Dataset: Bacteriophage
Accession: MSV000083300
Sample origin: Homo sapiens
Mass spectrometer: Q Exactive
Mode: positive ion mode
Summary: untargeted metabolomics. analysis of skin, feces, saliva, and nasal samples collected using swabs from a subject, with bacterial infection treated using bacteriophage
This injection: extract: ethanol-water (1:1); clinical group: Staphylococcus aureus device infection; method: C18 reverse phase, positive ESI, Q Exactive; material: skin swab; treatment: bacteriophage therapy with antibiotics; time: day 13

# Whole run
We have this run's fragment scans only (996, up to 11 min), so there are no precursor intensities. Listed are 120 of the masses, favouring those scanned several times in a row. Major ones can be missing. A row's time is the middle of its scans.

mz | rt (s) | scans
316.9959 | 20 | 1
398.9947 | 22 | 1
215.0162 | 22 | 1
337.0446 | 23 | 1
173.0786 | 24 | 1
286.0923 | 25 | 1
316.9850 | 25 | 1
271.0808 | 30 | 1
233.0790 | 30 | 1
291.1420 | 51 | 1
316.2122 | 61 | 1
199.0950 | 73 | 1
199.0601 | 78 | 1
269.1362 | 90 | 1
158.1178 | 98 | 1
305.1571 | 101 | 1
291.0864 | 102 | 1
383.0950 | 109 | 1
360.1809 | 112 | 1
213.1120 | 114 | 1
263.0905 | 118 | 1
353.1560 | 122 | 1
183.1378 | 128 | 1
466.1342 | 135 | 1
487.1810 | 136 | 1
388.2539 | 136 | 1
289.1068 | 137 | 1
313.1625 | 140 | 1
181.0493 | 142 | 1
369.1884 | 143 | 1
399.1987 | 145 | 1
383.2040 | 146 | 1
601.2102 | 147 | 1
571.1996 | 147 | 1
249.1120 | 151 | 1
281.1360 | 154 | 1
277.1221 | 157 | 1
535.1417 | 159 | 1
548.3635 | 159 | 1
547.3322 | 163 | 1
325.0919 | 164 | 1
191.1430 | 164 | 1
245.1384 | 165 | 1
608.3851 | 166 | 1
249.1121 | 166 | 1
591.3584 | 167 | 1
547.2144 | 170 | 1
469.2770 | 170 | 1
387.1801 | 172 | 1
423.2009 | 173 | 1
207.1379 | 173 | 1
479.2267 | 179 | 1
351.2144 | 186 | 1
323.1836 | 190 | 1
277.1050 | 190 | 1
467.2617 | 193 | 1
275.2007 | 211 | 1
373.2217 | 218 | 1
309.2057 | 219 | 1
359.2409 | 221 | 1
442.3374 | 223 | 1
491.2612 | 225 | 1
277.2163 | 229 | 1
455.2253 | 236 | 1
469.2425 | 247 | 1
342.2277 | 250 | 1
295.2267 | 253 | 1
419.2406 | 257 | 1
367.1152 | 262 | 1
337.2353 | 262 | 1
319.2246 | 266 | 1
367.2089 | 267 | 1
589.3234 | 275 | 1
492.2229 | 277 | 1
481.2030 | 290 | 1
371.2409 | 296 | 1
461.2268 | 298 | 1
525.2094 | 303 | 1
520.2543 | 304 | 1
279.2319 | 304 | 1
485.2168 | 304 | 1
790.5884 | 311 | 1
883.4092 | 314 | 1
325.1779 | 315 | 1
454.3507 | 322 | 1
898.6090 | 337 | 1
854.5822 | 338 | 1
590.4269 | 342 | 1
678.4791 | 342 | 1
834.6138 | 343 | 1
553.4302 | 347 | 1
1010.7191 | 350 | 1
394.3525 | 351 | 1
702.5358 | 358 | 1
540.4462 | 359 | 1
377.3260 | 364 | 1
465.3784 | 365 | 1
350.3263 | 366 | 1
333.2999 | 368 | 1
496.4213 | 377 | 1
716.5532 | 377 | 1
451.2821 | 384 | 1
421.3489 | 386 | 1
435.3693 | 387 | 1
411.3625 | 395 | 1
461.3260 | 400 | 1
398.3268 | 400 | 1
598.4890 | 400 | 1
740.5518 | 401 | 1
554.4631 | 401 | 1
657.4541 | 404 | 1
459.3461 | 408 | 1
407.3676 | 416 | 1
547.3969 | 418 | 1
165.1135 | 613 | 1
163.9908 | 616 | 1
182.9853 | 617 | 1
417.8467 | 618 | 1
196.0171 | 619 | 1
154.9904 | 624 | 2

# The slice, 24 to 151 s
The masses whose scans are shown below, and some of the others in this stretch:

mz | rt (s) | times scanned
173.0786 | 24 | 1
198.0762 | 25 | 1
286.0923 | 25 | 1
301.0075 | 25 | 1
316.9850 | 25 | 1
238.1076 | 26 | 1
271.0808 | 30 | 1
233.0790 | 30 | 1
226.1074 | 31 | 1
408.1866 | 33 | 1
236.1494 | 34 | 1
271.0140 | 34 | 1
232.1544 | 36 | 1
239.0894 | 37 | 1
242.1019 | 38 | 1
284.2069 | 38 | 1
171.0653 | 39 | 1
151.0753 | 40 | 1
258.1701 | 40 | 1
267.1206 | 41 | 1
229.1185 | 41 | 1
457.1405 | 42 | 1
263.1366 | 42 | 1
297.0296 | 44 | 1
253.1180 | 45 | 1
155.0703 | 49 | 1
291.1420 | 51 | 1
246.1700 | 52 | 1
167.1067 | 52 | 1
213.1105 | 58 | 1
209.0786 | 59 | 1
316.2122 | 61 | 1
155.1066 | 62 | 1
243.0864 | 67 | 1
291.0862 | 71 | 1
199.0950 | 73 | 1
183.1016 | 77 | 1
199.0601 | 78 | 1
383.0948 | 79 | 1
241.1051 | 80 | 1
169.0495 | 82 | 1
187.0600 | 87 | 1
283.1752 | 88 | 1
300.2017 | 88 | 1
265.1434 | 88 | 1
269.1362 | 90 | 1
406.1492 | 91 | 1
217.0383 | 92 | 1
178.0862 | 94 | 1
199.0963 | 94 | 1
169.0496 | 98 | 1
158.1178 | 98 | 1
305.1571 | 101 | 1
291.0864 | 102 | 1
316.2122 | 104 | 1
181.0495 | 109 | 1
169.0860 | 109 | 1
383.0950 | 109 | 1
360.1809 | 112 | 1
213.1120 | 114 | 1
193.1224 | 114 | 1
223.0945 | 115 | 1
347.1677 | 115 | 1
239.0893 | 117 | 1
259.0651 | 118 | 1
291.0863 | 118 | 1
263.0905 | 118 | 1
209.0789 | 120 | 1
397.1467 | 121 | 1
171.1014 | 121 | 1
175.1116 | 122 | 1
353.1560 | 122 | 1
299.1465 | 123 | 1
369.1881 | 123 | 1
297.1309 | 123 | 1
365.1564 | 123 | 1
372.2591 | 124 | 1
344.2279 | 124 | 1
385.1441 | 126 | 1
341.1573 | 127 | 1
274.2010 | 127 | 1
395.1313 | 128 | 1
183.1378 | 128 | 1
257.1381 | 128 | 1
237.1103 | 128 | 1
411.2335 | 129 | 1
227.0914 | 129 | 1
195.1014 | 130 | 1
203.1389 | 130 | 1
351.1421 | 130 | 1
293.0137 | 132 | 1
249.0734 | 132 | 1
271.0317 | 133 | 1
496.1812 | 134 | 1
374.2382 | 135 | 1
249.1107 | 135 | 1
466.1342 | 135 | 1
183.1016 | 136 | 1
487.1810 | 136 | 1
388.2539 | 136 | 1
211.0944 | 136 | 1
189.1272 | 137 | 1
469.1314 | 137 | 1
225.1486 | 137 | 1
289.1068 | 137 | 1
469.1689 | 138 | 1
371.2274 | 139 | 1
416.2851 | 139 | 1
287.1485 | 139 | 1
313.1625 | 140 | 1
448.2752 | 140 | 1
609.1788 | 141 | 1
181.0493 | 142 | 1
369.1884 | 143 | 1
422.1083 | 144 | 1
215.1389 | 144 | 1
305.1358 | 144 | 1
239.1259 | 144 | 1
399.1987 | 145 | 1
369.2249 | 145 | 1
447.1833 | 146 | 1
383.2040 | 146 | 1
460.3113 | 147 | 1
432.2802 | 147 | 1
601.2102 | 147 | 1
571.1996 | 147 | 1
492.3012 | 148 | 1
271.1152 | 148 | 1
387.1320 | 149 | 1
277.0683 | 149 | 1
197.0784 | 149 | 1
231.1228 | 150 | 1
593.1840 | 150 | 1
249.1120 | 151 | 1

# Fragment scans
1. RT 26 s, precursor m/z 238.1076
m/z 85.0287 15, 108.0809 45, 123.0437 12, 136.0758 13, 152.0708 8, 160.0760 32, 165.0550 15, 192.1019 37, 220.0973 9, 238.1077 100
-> C12H16NO4+; most likely C12H15NO4 as [M+H]+. No structure assigned. Class: Carboxylic acids and derivatives.
Structure candidates, most likely first: 3-(4-hydroxyphenyl)-2-(2-oxopropylamino)propanoic acid, CC(=O)CNC(Cc1ccc(O)cc1)C(=O)O as [M+H]+ (0.24); O=C(O)C(Cc1ccc(O)cc1)NCC(O)CO as [M+H-H2O]+ (0.03); something else (0.73)
Peak formulas, by exact mass: 85.0287 = C4H5O2+ (C8H11NO2 lost); 108.0809 = C7H10N+ (C5H6O4 lost); 123.0437 = C7H7O2+ (C5H9NO2 lost); 136.0758 = C8H10NO+ (C4H6O3 lost); 152.0708 = C8H10NO2+ (C4H6O2 lost); 160.0760 = C10H10NO+ (C2H6O3 lost); 165.0550 = C9H9O3+ (C3H7NO lost); 192.1019 = C11H14NO2+ (CH2O2 lost); 220.0973 = C12H14NO3+ (H2O lost); 238.1077 = C12H16NO4+ precursor

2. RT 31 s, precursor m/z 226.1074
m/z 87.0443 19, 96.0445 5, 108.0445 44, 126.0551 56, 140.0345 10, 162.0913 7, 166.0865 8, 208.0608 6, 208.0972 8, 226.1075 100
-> C11H16NO4+; most likely C11H15NO4 as [M+H]+. No structure assigned.
Peak formulas, by exact mass: 87.0443 = C4H7O2+ (C7H9NO2 lost); 96.0445 = C5H6NO+ (C6H10O3 lost); 108.0445 = C6H6NO+ (C5H10O3 lost); 126.0551 = C6H8NO2+ (C5H8O2 lost); 140.0345 = C6H6NO3+ (C5H10O lost); 162.0913 = C10H12NO+ (CH2O2 + H2O lost); 166.0865 = C9H12NO2+ (C2H4O2 lost); 208.0972 = C11H14NO3+ (H2O lost); 226.1075 = C11H16NO4+ precursor

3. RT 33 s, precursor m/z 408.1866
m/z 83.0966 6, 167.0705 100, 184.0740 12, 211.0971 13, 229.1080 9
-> C17H30NO10+; most likely C17H26O10 as [M+NH4]+. No structure assigned.
Structure candidates for C17H26O10 [M+NH4]+, most likely first: Todatriol glucoside, COc1cc(CC(O)COC2OC(CO)C(O)C(O)C2O)cc(O)c1OC (0.18); COc1cc(CC(O)CO)cc(OC)c1OC1OC(CO)C(O)C(O)C1O (0.15); something else (0.67)
Peak formulas, by exact mass: 167.0705 = C9H11O3+; 211.0971 = C11H15O4+ (C6H15NO6 lost); 229.1080 = C11H17O5+ (C6H13NO5 lost)

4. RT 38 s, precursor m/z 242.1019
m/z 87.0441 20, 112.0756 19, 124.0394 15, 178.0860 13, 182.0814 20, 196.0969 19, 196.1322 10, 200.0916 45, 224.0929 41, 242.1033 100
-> Best ion formula, uncertain: C11H16NO5+. This ion alone may not settle the call.
Peak formulas, by exact mass: 87.0441 = C4H7O2+ (C7H9NO3 lost); 112.0756 = C6H10NO+ (C5H6O4 lost); 124.0394 = C6H6NO2+ (C5H10O3 lost); 178.0860 = C10H12NO2+ (CH2O2 + H2O lost); 182.0814 = C9H12NO3+ (C2H4O2 lost); 196.0969 = C10H14NO3+ (CH2O2 lost); 200.0916 = C9H14NO4+ (C2H2O lost); 224.0929 = C11H14NO4+ (H2O lost); 242.1033 = C11H16NO5+ precursor

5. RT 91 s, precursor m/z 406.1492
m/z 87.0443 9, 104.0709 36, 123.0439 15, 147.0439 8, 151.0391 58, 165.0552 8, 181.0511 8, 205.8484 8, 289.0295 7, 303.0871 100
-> C20H24NO8+; most likely C20H23NO8 as [M+H]+. No structure assigned. Class: Flavonoids.
Structure candidates for C20H23NO8 [M+H]+, most likely first: O=C(O)CCCNCc1c(O)cc(O)c2c1OC(c1ccc(O)c(O)c1)C(O)C2 (in silico) (0.20); something else (0.80)
Peak formulas, by exact mass: 87.0443 = C4H7O2+; 104.0709 = C4H10NO2+; 123.0439 = C7H7O2+; 147.0439 = C9H7O2+; 151.0391 = C8H7O3+; 165.0552 = C9H9O3+; 303.0871 = C16H15O6+ (C4H9NO2 lost)

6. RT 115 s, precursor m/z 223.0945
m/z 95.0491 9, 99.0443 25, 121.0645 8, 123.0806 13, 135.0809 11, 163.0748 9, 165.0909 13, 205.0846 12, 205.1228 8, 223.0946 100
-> C10H16NaO4+; most likely C10H16O4 as [M+Na]+. No structure assigned. A better scan would help confirm this.
Peak formulas, by exact mass: 95.0491 = C6H7O+ (C4H9NaO3 lost); 99.0443 = C5H7O2+ (C5H9NaO2 lost); 121.0645 = C8H9O+; 123.0806 = C8H11O+ (C2H5NaO3 lost); 135.0809 = C9H11O+; 163.0748 = C10H11O2+; 165.0909 = C10H13O2+; 205.0846 = C10H14NaO3+ (H2O lost); 223.0946 = C10H16NaO4+ precursor

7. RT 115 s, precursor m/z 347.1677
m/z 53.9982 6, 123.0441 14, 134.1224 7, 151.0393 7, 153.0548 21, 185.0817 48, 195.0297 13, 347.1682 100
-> Best ion formula, uncertain: C14H28NaO8+. This ion alone may not settle the call.
Peak formulas, by exact mass: 123.0441 = C7H7O2+; 151.0393 = C8H7O3+; 153.0548 = C8H9O3+; 185.0817 = C9H13O4+; 347.1682 = C14H28NaO8+ precursor

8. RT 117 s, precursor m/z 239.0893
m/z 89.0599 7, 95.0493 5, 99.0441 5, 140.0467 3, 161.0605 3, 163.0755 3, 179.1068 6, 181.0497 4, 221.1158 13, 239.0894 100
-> C10H16NaO5+; most likely C10H16O5 as [M+Na]+. No structure assigned. A better scan would help confirm this.
Peak formulas, by exact mass: 89.0599 = C4H9O2+ (C6H7NaO3 lost); 95.0493 = C6H7O+ (C4H9NaO4 lost); 99.0441 = C5H7O2+ (C5H9NaO3 lost); 140.0467 = C7H8O3+•; 161.0605 = C10H9O2+; 163.0755 = C10H11O2+; 239.0894 = C10H16NaO5+ precursor

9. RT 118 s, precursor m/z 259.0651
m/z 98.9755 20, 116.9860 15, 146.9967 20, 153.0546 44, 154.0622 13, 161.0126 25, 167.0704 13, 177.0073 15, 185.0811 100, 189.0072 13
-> Small ions: 167.0704 C9H11O3+, 153.0546 C8H9O3+. No confident formula. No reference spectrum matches.

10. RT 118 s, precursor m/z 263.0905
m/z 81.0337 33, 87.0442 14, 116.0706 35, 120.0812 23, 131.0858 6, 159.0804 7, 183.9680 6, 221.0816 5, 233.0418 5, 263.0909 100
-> Small ions: 131.0858 C10H11+, 120.0812 C8H10N+, 116.0706 C5H10NO2+, 87.0442 C4H7O2+, 81.0337 C5H5O+. Possible markers: 120.0812 (phenylalanine immonium). No confident formula. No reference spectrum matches.

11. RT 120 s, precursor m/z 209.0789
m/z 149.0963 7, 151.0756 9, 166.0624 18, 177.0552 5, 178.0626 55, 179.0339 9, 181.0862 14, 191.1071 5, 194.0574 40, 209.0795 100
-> No confident formula. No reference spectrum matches.

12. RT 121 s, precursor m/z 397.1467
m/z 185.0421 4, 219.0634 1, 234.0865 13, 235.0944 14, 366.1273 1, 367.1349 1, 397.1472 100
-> [M+Na]+ of C17H26O9; a weak lead is Dihydrosyringin, COc1cc(CCCO)cc(OC)c1OC1OC(CO)C(O)C(O)C1O or something close to it. Class: Organooxygen compounds.
Peak formulas, by exact mass: 185.0421 = C6H10NaO5+; 219.0634 = C10H12NaO4+ (C7H14O5 lost); 234.0865 = C11H15NaO4+•; 235.0944 = C11H16NaO4+ (C6H10O5 lost); 397.1472 = C17H26NaO9+ precursor

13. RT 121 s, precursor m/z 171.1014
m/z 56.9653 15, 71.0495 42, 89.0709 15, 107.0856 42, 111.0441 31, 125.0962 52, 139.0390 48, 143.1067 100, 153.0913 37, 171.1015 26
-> C9H15O3+; most likely C9H14O3 as [M+H]+. No structure assigned.
Structure candidates for C9H14O3 [M+H]+, most likely first: 3-butyl-5-hydroxy-5-methylfuran-2-one, CCCCC1=CC(C)(O)OC1=O (0.12); 4-butyl-3-hydroxy-2-methyl-2H-furan-5-one, CCCCC1=C(O)C(C)OC1=O (0.04); 5-pentanoyloxolan-2-one, CCCCC(=O)C1CCC(=O)O1 (0.04); something else (0.80)
Peak formulas, by exact mass: 71.0495 = C4H7O+ (C5H8O2 lost); 107.0856 = C8H11+ (CH2O2 + H2O lost); 111.0441 = C6H7O2+ (C3H8O lost); 125.0962 = C8H13O+ (CH2O2 lost); 143.1067 = C8H15O2+ (CO lost); 153.0913 = C9H13O2+ (H2O lost); 171.1015 = C9H15O3+ precursor

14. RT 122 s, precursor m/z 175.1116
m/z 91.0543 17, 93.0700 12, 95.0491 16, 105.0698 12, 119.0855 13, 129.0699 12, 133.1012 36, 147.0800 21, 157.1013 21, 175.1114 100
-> Mass differences fit H2O to 157.1013, C2H4 to 147.0800, C2H2O to 133.1012, C2H6O to 129.0699. Small ions: 157.1013 C12H13+, 133.1012 C10H13+, 129.0699 C10H9+, 119.0855 C9H11+, 105.0698 C8H9+, 95.0491 C6H7O+, 93.0700 C7H9+, 91.0543 C7H7+. Possible markers: 91.0543 (benzyl or tropylium). No confident formula. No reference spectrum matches.

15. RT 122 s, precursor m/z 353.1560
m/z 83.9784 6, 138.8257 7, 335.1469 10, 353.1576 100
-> Best ion formula, uncertain: C16H26NaO7+. A better scan would help confirm this.

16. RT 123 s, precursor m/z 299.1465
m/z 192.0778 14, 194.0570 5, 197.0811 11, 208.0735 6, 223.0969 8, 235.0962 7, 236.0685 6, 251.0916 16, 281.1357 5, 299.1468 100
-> Best ion formula, uncertain: C13H24NaO6+. A better scan would help confirm this.

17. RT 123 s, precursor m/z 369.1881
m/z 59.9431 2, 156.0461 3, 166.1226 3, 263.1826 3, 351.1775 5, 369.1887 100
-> Best ion formula, uncertain: C17H30NaO7+. A better scan would help confirm this.

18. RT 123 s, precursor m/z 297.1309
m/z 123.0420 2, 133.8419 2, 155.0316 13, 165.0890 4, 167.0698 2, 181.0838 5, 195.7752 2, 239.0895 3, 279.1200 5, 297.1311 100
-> Best ion formula, uncertain: C13H22NaO6+.
Peak formulas, by exact mass: 123.0420 = C5H8NaO2+ (C8H14O4 lost); 155.0316 = C5H8NaO4+ (C8H14O2 lost); 165.0890 = C8H14NaO2+ (C5H8O4 lost); 167.0698 = C9H11O3+; 181.0838 = C8H14NaO3+ (C5H8O3 lost); 239.0895 = C10H16NaO5+ (C3H6O lost); 279.1200 = C13H20NaO5+ (H2O lost); 297.1311 = C13H22NaO6+ precursor

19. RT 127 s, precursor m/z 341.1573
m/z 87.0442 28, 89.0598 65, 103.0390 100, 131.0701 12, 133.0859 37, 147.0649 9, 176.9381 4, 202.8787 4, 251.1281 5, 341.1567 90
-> Best ion formula, uncertain: C15H26NaO7+. This ion alone may not settle the call.
Peak formulas, by exact mass: 87.0442 = C4H7O2+; 89.0598 = C4H9O2+; 103.0390 = C4H7O3+; 131.0701 = C6H11O3+; 133.0859 = C6H13O3+; 147.0649 = C6H11O4+ (C9H15NaO3 lost); 251.1281 = C14H19O4+; 341.1567 = C15H26NaO7+ precursor

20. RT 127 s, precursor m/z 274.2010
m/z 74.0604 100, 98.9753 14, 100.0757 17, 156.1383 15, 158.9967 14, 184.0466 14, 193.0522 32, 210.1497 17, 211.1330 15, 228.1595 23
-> Mass differences fit C2H6O to 228.1595. Small ions: 156.1383 C9H18NO+, 100.0757 C5H10NO+, 74.0604 C3H8NO+. No confident formula. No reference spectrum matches.

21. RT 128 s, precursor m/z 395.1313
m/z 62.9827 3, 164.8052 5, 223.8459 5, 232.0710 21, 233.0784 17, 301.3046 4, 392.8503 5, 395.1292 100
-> C17H24NaO9+; most likely C17H24O9 as [M+Na]+. No structure assigned.
Structure candidates for C17H24O9 [M+Na]+, most likely first: COc1cc(C=CCO)cc(CO)c1OC1OC(CO)C(O)C(O)C1O (0.12); COc1cc(C=CCO)c(OC)c(OC2OC(CO)C(O)C(O)C2O)c1 (0.03); something else (0.85)
Peak formulas, by exact mass: 232.0710 = C11H13NaO4+•; 233.0784 = C11H14NaO4+ (C6H10O5 lost); 395.1292 = C17H24NaO9+ precursor

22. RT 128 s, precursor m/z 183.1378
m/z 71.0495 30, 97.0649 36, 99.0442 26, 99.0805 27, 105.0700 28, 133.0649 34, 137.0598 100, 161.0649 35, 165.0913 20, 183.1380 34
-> C11H19O2+; most likely C11H18O2 as [M+H]+. No structure assigned.
Peak formulas, by exact mass: 71.0495 = C4H7O+ (C7H12O lost); 97.0649 = C6H9O+ (C5H10O lost); 99.0442 = C5H7O2+ (C6H12 lost); 99.0805 = C6H11O+ (C5H8O lost); 105.0700 = C8H9+; 183.1380 = C11H19O2+ precursor

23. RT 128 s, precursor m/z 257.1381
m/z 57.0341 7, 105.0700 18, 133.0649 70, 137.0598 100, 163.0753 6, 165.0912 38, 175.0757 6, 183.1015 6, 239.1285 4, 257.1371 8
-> Tentatively 2-[4-(3-Hydroxypropyl)-2-methoxyphenoxy]-1,3-propanediol, COc1cc(CCCO)ccc1OC(CO)CO (C13H20O5, [M+H]+). Class: Phenol ethers.
Structure candidates for C13H20O5 [M+H]+, most likely first: 2-[4-(3-Hydroxypropyl)-2-methoxyphenoxy]-1,3-propanediol, COc1cc(CCCO)ccc1OC(CO)CO (0.65); something else (0.35)
Peak formulas, by exact mass: 57.0341 = C3H5O+; 105.0700 = C8H9+ (C5H12O5 lost); 133.0649 = C9H9O+; 137.0598 = C8H9O2+ (C5H12O3 lost); 163.0753 = C10H11O2+; 165.0912 = C10H13O2+ (C3H8O3 lost); 175.0757 = C11H11O2+; 183.1015 = C10H15O3+ (C3H6O2 lost); 239.1285 = C13H19O4+ (H2O lost); 257.1371 = C13H21O5+ precursor

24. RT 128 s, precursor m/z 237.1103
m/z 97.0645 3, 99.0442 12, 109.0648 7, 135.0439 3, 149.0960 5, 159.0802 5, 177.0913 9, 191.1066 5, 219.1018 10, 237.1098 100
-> Best ion formula, uncertain: C11H18NaO4+. This ion alone may not settle the call.
Peak formulas, by exact mass: 97.0645 = C6H9O+ (C5H9NaO3 lost); 99.0442 = C5H7O2+ (C6H11NaO2 lost); 109.0648 = C7H9O+ (C4H9NaO3 lost); 135.0439 = C8H7O2+; 149.0960 = C10H13O+; 159.0802 = C11H11O+; 177.0913 = C11H13O2+; 237.1098 = C11H18NaO4+ precursor

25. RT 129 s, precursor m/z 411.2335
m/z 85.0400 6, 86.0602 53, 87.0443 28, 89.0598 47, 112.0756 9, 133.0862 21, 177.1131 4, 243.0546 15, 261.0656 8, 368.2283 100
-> Mass differences fit HNCO to 368.2283. Tentative formulas, best first: C17H35N2O9+, score 0.54. Assuming C17H35N2O9+: fragments: 368.2283 C16H34NO8+, 177.1131 C8H17O4+, 133.0862 C6H13O3+, 112.0756 C6H10NO+, 89.0598 C4H9O2+, 87.0443 C4H7O2+, 86.0602 C4H8NO+, 85.0400 C3H5N2O+. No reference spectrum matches.

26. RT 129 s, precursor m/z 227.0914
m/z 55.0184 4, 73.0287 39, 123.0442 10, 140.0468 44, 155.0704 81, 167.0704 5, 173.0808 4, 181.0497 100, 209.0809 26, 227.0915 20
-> Likely COc1cc(C(=O)CCO)cc(OC)c1O (C11H14O5, [M+H]+). Class: Organooxygen compounds.
Structure candidates for C11H14O5 [M+H]+, most likely first: COc1cc(C(=O)CCO)cc(OC)c1O (0.73); something else (0.27)
Peak formulas, by exact mass: 55.0184 = C3H3O+ (C8H12O4 lost); 73.0287 = C3H5O2+ (C8H10O3 lost); 123.0442 = C7H7O2+ (C4H8O3 lost); 140.0468 = C7H8O3+•; 155.0704 = C8H11O3+ (C3H4O2 lost); 167.0704 = C9H11O3+ (C2H4O2 lost); 173.0808 = C8H13O4+ (C3H2O lost); 181.0497 = C9H9O4+ (C2H6O lost); 209.0809 = C11H13O4+ (H2O lost); 227.0915 = C11H15O5+ precursor

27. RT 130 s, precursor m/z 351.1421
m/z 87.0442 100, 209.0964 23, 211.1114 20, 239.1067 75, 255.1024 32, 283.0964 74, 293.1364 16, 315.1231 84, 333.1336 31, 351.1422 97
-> Small ions: 87.0442 C4H7O2+. No confident formula. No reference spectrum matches.

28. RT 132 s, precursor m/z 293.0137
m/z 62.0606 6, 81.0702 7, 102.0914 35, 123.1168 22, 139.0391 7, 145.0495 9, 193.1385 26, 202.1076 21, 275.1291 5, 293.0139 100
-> The ion is C9H10N4NaO2S2+. This ion alone may not settle the call.

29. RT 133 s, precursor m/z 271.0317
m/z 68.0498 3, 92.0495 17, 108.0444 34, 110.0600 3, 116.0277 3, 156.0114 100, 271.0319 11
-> [M+H]+ of sulfamethizole (C9H10N4O2S2); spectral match. Cc1nnc(NS(=O)(=O)c2ccc(N)cc2)s1. Compound class: Benzene and substituted derivatives.
Peak formulas, by exact mass: 92.0495 = C6H6N+ (C3H5N3O2S2 lost); 108.0444 = C6H6NO+ (C3H5N3OS2 lost); 110.0600 = C6H8NO+ (C3H3N3OS2 lost); 116.0277 = C3H6N3S+ (C6H5NO2S lost); 156.0114 = C6H6NO2S+ (C3H5N3S lost); 271.0319 = C9H11N4O2S2+ precursor

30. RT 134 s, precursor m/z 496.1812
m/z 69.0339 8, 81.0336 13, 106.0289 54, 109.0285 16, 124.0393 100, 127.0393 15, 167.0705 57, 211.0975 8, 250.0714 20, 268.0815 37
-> The ion is C23H30NO11+.
Peak formulas, by exact mass: 69.0339 = C4H5O+; 81.0336 = C5H5O+; 106.0289 = C6H4NO+; 109.0285 = C6H5O2+; 124.0393 = C6H6NO2+; 127.0393 = C6H7O3+; 167.0705 = C9H11O3+; 211.0975 = C11H15O4+; 250.0714 = C12H12NO5+; 268.0815 = C12H14NO6+

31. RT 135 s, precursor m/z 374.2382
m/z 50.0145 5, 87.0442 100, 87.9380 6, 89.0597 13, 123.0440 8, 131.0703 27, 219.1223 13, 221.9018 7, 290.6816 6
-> Best ion formula, uncertain: C15H36NO9+.
Structure candidates for C15H32O9 [M+NH4]+, most likely first: COC(O)COCCOCCOCCOCCOCCOCCO (0.41); something else (0.59)
Peak formulas, by exact mass: 87.0442 = C4H7O2+; 89.0597 = C4H9O2+; 123.0440 = C7H7O2+; 131.0703 = C6H11O3+

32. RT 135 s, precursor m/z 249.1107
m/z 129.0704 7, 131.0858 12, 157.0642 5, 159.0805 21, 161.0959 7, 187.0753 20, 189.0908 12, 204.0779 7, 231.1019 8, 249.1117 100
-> Mass differences fit C2H4O2 to 189.0908. Small ions: 131.0858 C10H11+, 129.0704 C10H9+. No confident formula. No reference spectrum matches.

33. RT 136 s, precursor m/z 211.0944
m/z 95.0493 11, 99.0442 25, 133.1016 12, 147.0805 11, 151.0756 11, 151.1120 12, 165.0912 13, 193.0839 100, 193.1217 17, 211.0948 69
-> C9H16NaO4+; most likely C9H16O4 as [M+Na]+. No structure assigned.
Structure candidates for C9H16O4 [M+Na]+, most likely first: Azelaic acid, O=C(O)CCCCCCCC(=O)O (0.31); Eucommiol, OCCC1C(CO)=C(CO)CC1O (0.05); something else (0.64)
Peak formulas, by exact mass: 95.0493 = C6H7O+; 99.0442 = C5H7O2+ (C4H9NaO2 lost); 151.0756 = C9H11O2+; 193.0839 = C9H14NaO3+ (H2O lost); 211.0948 = C9H16NaO4+ precursor

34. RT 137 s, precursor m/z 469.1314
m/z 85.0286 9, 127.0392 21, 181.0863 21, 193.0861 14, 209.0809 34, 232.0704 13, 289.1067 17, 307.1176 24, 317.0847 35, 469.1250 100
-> Small ions: 127.0392 C6H7O3+, 85.0286 C4H5O2+. Tentative formulas, best first: C19H26NaO12+, score 0.36. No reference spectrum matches.

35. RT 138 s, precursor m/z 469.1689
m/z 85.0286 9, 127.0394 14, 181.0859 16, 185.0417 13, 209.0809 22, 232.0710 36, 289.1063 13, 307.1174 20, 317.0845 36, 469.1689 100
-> [M+Na]+ of C20H30O11; a weak lead is COc1cc(C=CCO)cc(OC)c1OC(CO)COC1OC(CO)C(O)C(O)C1O or something close to it.
Peak formulas, by exact mass: 85.0286 = C4H5O2+; 127.0394 = C6H7O3+; 181.0859 = C10H13O3+; 185.0417 = C6H10NaO5+; 209.0809 = C11H13O4+; 232.0710 = C11H13NaO4+•; 307.1174 = C16H19O6+; 317.0845 = C11H18NaO9+ (C9H12O2 lost); 469.1689 = C20H30NaO11+ precursor

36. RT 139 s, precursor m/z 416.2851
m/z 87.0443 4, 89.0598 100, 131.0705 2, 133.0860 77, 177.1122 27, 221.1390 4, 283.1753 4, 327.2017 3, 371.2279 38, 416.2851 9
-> C18H42NO9+; most likely C18H38O9 as [M+NH4]+. No structure assigned. Class: Organooxygen compounds.
Structure candidates for C18H38O9 [M+NH4]+, most likely first: 3,6,9,12,15,18,21,24-octaoxahexacosan-1-ol, CCOCCOCCOCCOCCOCCOCCOCCOCCO (0.41); something else (0.59)
Peak formulas, by exact mass: 89.0598 = C4H9O2+; 133.0860 = C6H13O3+; 177.1122 = C8H17O4+; 221.1390 = C10H21O5+; 371.2279 = C16H35O9+ (C2H7N lost); 416.2851 = C18H42NO9+ precursor

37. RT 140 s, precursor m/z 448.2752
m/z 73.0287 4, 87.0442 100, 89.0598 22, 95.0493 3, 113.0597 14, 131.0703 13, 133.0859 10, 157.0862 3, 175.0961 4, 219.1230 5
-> Best ion formula, uncertain: C18H42NO11+.
Peak formulas, by exact mass: 87.0442 = C4H7O2+; 89.0598 = C4H9O2+; 113.0597 = C6H9O2+; 131.0703 = C6H11O3+; 133.0859 = C6H13O3+; 219.1230 = C10H19O5+

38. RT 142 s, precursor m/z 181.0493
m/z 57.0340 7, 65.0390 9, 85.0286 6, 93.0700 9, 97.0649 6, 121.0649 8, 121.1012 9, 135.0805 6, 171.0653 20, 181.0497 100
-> Tentatively Syringic acid, COc1cc(C(=O)O)cc(OC)c1O (C9H10O5, [M+H-H2O]+).
Structure candidates for C9H10O5 [M+H-H2O]+, most likely first: Syringic acid, COc1cc(C(=O)O)cc(OC)c1O (0.55); 3-Hydroxy-4,5-dimethoxybenzoic acid, COc1cc(C(=O)O)cc(O)c1OC (0.05); something else (0.40)
Peak formulas, by exact mass: 57.0340 = C3H5O+ (C6H4O3 lost); 65.0390 = C5H5+ (C4H4O4 lost); 85.0286 = C4H5O2+ (C5H4O2 lost); 93.0700 = C7H9+ (C2O4 lost); 97.0649 = C6H9O+ (C3O3 lost); 181.0497 = C9H9O4+ precursor

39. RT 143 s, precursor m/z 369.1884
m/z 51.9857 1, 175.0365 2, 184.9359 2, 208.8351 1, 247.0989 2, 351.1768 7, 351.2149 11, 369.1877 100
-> Best ion formula, uncertain: C17H30NaO7+. A better scan would help confirm this.

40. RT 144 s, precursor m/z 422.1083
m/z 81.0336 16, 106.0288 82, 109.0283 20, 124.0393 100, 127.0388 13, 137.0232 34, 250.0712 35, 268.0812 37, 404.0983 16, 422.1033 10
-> The ion is C19H20NO10+.
Peak formulas, by exact mass: 81.0336 = C5H5O+; 106.0288 = C6H4NO+; 109.0283 = C6H5O2+; 124.0393 = C6H6NO2+; 127.0388 = C6H7O3+; 137.0232 = C7H5O3+; 250.0712 = C12H12NO5+ (C7H8O5 lost); 268.0812 = C12H14NO6+ (C7H6O4 lost); 404.0983 = C19H18NO9+ (H2O lost)

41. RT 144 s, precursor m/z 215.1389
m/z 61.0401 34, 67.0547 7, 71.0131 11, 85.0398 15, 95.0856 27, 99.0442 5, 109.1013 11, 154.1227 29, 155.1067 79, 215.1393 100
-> Tentatively Dethiobiotin, CC1NC(=O)NC1CCCCCC(=O)O (C10H18N2O3, [M+H]+).
Structure candidates for C10H18N2O3 [M+H]+, most likely first: Dethiobiotin, CC1NC(=O)NC1CCCCCC(=O)O (0.59); something else (0.41)
Peak formulas, by exact mass: 67.0547 = C5H7+ (C5H12N2O3 lost); 71.0131 = C3H3O2+ (C7H16N2O lost); 85.0398 = C3H5N2O+ (C7H14O2 lost); 95.0856 = C7H11+ (C3H8N2O3 lost); 99.0442 = C5H7O2+ (C5H12N2O lost); 109.1013 = C8H13+ (C2H6N2O3 lost); 154.1227 = C9H16NO+ (CH3NO2 lost); 155.1067 = C9H15O2+ (CH4N2O lost); 215.1393 = C10H19N2O3+ precursor

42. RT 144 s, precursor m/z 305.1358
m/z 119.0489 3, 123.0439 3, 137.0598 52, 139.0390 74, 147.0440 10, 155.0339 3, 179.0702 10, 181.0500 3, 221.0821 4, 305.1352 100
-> C15H22NaO5+; most likely C15H22O5 as [M+Na]+. No structure assigned.
Peak formulas, by exact mass: 119.0489 = C8H7O+ (C7H15NaO4 lost); 137.0598 = C8H9O2+ (C7H13NaO3 lost); 139.0390 = C7H7O3+ (C8H15NaO2 lost); 147.0440 = C9H7O2+; 155.0339 = C7H7O4+ (C8H15NaO lost); 179.0702 = C10H11O3+ (C5H11NaO2 lost); 181.0500 = C9H9O4+ (C6H13NaO lost); 305.1352 = C15H22NaO5+ precursor

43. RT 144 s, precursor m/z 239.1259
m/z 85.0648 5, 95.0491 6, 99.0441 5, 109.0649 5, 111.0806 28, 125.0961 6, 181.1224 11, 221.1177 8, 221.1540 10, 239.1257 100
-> Best ion formula, uncertain: C11H20NaO4+. This spectrum alone may not be enough to confirm it.
Peak formulas, by exact mass: 85.0648 = C5H9O+ (C6H11NaO3 lost); 95.0491 = C6H7O+; 99.0441 = C5H7O2+ (C6H13NaO2 lost); 109.0649 = C7H9O+; 111.0806 = C7H11O+ (C4H9NaO3 lost); 125.0961 = C8H13O+ (C3H7NaO3 lost); 181.1224 = C11H17O2+; 239.1257 = C11H20NaO4+ precursor

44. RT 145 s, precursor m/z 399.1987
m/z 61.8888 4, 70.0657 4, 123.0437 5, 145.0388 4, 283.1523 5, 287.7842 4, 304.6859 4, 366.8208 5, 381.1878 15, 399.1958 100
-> Mass differences fit H2O to 381.1878. Small ions: 123.0437 C7H7O2+. No confident formula. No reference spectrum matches.

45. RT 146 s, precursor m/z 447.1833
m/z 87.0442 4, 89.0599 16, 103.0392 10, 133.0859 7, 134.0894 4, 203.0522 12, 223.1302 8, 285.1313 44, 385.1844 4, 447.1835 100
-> C18H32NaO11+; most likely C18H32O11 as [M+Na]+. No structure assigned.
Peak formulas, by exact mass: 87.0442 = C4H7O2+; 89.0599 = C4H9O2+; 103.0392 = C4H7O3+; 133.0859 = C6H13O3+; 203.0522 = C6H12NaO6+; 223.1302 = C11H20NaO3+; 285.1313 = C12H22NaO6+ (C6H10O5 lost); 385.1844 = C17H30NaO8+ (CH2O3 lost); 447.1835 = C18H32NaO11+ precursor

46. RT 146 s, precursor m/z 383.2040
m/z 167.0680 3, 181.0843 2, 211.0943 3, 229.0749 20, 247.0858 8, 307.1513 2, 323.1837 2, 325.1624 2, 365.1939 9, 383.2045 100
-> Best ion formula, uncertain: C18H32NaO7+. A better scan would help confirm this.

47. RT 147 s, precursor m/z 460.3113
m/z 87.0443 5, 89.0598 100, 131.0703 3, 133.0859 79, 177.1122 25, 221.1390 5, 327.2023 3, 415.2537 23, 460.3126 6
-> Tentatively PEG-10EO, CCOCCOCCOCCOCCOCCOCCOCCOCCOCCO (C20H42O10, [M+NH4]+). Class: Organooxygen compounds.
Structure candidates for C20H42O10 [M+NH4]+, most likely first: PEG-10EO, CCOCCOCCOCCOCCOCCOCCOCCOCCOCCO (0.55); something else (0.45)
Peak formulas, by exact mass: 87.0443 = C4H7O2+; 89.0598 = C4H9O2+; 133.0859 = C6H13O3+; 177.1122 = C8H17O4+; 221.1390 = C10H21O5+; 415.2537 = C18H39O10+ (C2H7N lost); 460.3126 = C20H46NO10+ precursor

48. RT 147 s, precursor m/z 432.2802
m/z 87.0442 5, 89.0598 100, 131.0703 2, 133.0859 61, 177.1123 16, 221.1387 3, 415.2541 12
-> Likely Nonaethylene glycol, OCCOCCOCCOCCOCCOCCOCCOCCOCCO (C18H38O10, [M+NH4]+). Class: Organooxygen compounds.
Structure candidates for C18H38O10 [M+NH4]+, most likely first: Nonaethylene glycol, OCCOCCOCCOCCOCCOCCOCCOCCOCCO (0.88); something else (0.12)
Peak formulas, by exact mass: 87.0442 = C4H7O2+; 89.0598 = C4H9O2+; 133.0859 = C6H13O3+; 177.1123 = C8H17O4+; 415.2541 = C18H39O10+ (NH3 lost)

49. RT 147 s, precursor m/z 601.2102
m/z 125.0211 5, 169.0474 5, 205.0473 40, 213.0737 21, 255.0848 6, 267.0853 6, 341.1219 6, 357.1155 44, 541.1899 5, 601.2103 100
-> Best ion formula, uncertain: C25H38NaO15+.
Peak formulas, by exact mass: 125.0211 = C4H6NaO3+; 169.0474 = C6H10NaO4+; 205.0473 = C9H10NaO4+; 213.0737 = C8H14NaO5+; 255.0848 = C10H16NaO6+; 341.1219 = C14H22NaO8+; 357.1155 = C14H22NaO9+; 541.1899 = C23H34NaO13+ (C2H4O2 lost); 601.2103 = C25H38NaO15+ precursor

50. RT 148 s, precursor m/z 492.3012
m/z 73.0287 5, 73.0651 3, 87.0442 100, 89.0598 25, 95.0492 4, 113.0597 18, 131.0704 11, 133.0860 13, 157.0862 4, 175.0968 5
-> [M+NH4]+ of C20H42O12; a weak lead is OCCOCCOCCOCCOCCOOCCOCCOCCOCCOCCO or something close to it. Class: Organooxygen compounds.
Structure candidates for C20H42O12 [M+NH4]+, most likely first: OCCOCCOCCOCCOCCOOCCOCCOCCOCCOCCO (0.20); something else (0.80)
Peak formulas, by exact mass: 73.0287 = C3H5O2+; 87.0442 = C4H7O2+; 89.0598 = C4H9O2+; 113.0597 = C6H9O2+; 131.0704 = C6H11O3+; 133.0860 = C6H13O3+; 175.0968 = C8H15O4+

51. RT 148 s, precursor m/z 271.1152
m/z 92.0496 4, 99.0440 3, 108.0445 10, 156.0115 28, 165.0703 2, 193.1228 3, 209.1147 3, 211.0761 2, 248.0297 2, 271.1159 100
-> Small ions: 165.0703 C13H9+, 108.0445 C6H6NO+, 99.0440 C5H7O2+, 92.0496 C6H6N+. No confident formula. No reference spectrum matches.

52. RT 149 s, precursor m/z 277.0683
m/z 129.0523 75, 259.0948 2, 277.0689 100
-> Tentatively 2-[2-(2-hydroxyethoxy)ethoxycarbonyl]benzoic acid, O=C(O)c1ccccc1C(=O)OCCOCCO (C12H14O6, [M+Na]+). Class: Benzene and substituted derivatives.
Structure candidates for C12H14O6 [M+Na]+, most likely first: 2-[2-(2-hydroxyethoxy)ethoxycarbonyl]benzoic acid, O=C(O)c1ccccc1C(=O)OCCOCCO (0.56); something else (0.44)
Peak formulas, by exact mass: 129.0523 = C4H10NaO3+ (C8H4O3 lost); 277.0689 = C12H14NaO6+ precursor

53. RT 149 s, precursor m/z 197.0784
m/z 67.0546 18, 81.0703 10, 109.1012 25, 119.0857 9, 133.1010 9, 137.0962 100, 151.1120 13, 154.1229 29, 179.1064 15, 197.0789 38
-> Best ion formula, uncertain: C8H14NaO4+. Much of the strong signal is not assigned to this ion.

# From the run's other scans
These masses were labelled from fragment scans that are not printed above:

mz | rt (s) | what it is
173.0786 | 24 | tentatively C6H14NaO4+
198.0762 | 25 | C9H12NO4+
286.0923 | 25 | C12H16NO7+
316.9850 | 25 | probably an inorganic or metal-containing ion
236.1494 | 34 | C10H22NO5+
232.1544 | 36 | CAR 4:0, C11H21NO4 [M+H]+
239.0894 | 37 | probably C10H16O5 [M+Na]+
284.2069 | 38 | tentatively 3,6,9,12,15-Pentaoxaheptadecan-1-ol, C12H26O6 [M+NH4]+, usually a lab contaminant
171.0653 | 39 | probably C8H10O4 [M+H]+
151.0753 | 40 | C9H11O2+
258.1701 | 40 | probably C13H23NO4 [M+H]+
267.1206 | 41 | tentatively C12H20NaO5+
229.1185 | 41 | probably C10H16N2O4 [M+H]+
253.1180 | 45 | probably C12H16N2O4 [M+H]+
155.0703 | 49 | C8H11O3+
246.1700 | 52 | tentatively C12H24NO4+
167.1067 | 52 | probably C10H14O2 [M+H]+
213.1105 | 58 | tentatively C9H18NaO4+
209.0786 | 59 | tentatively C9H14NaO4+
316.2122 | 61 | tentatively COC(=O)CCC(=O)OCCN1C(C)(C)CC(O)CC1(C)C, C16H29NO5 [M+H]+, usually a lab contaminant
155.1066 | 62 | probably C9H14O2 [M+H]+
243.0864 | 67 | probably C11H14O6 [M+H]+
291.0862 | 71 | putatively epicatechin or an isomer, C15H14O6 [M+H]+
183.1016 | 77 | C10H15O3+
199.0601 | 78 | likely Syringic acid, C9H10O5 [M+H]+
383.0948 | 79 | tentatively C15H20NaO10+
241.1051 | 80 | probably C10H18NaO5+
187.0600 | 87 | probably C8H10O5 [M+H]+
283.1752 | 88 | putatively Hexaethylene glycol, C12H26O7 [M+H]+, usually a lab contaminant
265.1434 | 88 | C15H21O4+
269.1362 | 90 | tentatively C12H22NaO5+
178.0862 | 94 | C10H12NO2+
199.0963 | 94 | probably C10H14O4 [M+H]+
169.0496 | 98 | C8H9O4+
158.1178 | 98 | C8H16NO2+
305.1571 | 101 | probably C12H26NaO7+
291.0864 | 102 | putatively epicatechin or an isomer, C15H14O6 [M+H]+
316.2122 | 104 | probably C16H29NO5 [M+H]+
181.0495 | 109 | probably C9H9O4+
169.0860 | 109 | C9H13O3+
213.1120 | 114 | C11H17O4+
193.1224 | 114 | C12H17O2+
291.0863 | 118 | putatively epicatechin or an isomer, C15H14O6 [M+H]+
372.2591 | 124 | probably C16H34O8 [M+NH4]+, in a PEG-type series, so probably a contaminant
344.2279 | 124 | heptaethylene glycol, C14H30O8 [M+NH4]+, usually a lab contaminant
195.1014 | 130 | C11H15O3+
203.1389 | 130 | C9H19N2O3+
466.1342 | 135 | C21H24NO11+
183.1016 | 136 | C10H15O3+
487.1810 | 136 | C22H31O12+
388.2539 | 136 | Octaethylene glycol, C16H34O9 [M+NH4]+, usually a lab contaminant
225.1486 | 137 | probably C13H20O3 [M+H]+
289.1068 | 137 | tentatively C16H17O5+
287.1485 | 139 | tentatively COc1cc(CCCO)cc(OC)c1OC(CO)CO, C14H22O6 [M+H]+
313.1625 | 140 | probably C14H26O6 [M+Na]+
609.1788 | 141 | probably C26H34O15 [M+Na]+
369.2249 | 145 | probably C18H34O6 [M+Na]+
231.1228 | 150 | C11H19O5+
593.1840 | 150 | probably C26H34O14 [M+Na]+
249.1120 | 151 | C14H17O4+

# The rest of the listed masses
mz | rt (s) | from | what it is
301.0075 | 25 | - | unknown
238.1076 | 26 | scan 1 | probably C12H15NO4 [M+H]+
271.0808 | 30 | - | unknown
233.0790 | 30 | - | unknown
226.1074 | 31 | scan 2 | probably C11H15NO4 [M+H]+
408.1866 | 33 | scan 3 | probably C17H26O10 [M+NH4]+
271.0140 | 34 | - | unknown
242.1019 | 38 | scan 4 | tentatively C11H16NO5+
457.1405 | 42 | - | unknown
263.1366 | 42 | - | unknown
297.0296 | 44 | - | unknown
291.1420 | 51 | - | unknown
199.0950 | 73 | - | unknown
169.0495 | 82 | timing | probably [M+H-H2O]+ of the molecule that gives 187.0600 (C8H10O5)
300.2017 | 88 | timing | probably [M+NH4]+ of the molecule that gives 283.1752 (putatively Hexaethylene glycol), usually a lab contaminant
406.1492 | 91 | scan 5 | probably C20H23NO8 [M+H]+
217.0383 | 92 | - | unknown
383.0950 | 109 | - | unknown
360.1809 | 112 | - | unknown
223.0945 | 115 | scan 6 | probably C10H16O4 [M+Na]+
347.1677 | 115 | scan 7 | tentatively C14H28NaO8+
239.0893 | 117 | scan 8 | probably C10H16O5 [M+Na]+
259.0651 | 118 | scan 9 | unknown
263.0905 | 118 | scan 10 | unknown
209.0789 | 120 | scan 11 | unknown
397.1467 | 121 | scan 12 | tentatively Dihydrosyringin or an isomer, C17H26O9 [M+Na]+
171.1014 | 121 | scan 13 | probably C9H14O3 [M+H]+
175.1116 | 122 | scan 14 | unknown
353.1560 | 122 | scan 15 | tentatively C16H26NaO7+
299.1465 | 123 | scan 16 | tentatively C13H24NaO6+
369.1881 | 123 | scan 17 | tentatively C17H30NaO7+
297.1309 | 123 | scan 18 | tentatively C13H22NaO6+
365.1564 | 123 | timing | probably [M+K]+ of the molecule that gives 344.2279 (heptaethylene glycol), usually a lab contaminant
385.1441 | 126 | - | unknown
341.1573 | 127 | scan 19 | tentatively C15H26NaO7+
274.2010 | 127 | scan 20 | unknown
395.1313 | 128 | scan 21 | probably C17H24O9 [M+Na]+
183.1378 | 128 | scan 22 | probably C11H18O2 [M+H]+
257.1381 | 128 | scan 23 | tentatively 2-[4-(3-Hydroxypropyl)-2-methoxyphenoxy]-1,3-propanediol, C13H20O5 [M+H]+
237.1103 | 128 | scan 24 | tentatively C11H18NaO4+
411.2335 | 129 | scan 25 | unknown
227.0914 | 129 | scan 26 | likely COc1cc(C(=O)CCO)cc(OC)c1O, C11H14O5 [M+H]+
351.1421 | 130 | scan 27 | unknown
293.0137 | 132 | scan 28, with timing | probably [M+Na]+ of the molecule that gives 271.0317 (putatively sulfamethizole), often an added standard
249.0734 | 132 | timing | probably [M+Na]+ of the molecule that gives 227.0914 (likely COc1cc(C(=O)CCO)cc(OC)c1O)
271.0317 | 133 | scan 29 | putatively sulfamethizole, C9H10N4O2S2 [M+H]+, often an added standard
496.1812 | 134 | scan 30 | C23H30NO11+
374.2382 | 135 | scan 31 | tentatively C15H36NO9+
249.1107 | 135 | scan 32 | unknown
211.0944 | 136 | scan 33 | probably C9H16O4 [M+Na]+
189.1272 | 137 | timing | probably [M+H-2H2O]+ of the molecule that gives 225.1486 (C13H20O3)
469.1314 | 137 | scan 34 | unknown
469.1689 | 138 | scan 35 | tentatively COc1cc(C=CCO)cc(OC)c1OC(CO)COC1OC(CO)C(O)C(O)C1O or an isomer, C20H30O11 [M+Na]+
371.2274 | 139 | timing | probably [M+H]+ of the molecule that gives 388.2539 (Octaethylene glycol), usually a lab contaminant
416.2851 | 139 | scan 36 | probably C18H38O9 [M+NH4]+, in a PEG-type series, so probably a contaminant
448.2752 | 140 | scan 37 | tentatively C18H42NO11+
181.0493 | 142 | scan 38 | tentatively Syringic acid, C9H10O5 [M+H-H2O]+
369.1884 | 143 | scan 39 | tentatively C17H30NaO7+
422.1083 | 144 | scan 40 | C19H20NO10+
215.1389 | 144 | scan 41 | tentatively Dethiobiotin, C10H18N2O3 [M+H]+
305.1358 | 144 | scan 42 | probably C15H22O5 [M+Na]+
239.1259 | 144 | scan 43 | tentatively C11H20NaO4+
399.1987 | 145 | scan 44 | unknown
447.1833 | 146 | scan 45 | probably C18H32O11 [M+Na]+
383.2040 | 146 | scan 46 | tentatively C18H32NaO7+
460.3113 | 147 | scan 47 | tentatively PEG-10EO, C20H42O10 [M+NH4]+, usually a lab contaminant
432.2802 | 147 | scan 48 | likely Nonaethylene glycol, C18H38O10 [M+NH4]+, usually a lab contaminant
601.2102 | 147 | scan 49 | tentatively C25H38NaO15+
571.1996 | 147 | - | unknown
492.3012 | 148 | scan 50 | tentatively OCCOCCOCCOCCOCCOOCCOCCOCCOCCOCCO or an isomer, C20H42O12 [M+NH4]+, usually a lab contaminant
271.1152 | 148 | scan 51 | unknown
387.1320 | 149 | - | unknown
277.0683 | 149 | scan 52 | tentatively 2-[2-(2-hydroxyethoxy)ethoxycarbonyl]benzoic acid, C12H14O6 [M+Na]+, usually a lab contaminant
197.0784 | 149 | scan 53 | tentatively C8H14NaO4+ (the spectrum may be mixed)

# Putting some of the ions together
- At 87 s, 2 masses probably come from one molecule, C8H10O5: 187.0600 [M+H]+ and 169.0495 [M+H-H2O]+.
- At 88 s, 2 masses probably come from one molecule, putatively Hexaethylene glycol (C12H26O7), usually a lab contaminant: 283.1752 [M+H]+ and 300.2017 [M+NH4]+.
- At 124 s, 2 masses probably come from one molecule, heptaethylene glycol (C14H30O8), usually a lab contaminant: 344.2279 [M+NH4]+ and 365.1564 [M+K]+.
- At 129 s, 2 masses probably come from one molecule, likely COc1cc(C(=O)CCO)cc(OC)c1O (C11H14O5): 227.0914 [M+H]+ and 249.0734 [M+Na]+.
- At 133 s, 2 masses probably come from one molecule, putatively sulfamethizole (C9H10N4O2S2), often an added standard: 271.0317 [M+H]+ and 293.0137 [M+Na]+.
- At 136 s, 2 masses probably come from one molecule, Octaethylene glycol (C16H34O9), usually a lab contaminant: 388.2539 [M+NH4]+ and 371.2274 [M+H]+.
- At 137 s, 2 masses probably come from one molecule, C13H20O3: 225.1486 [M+H]+ and 189.1272 [M+H-2H2O]+.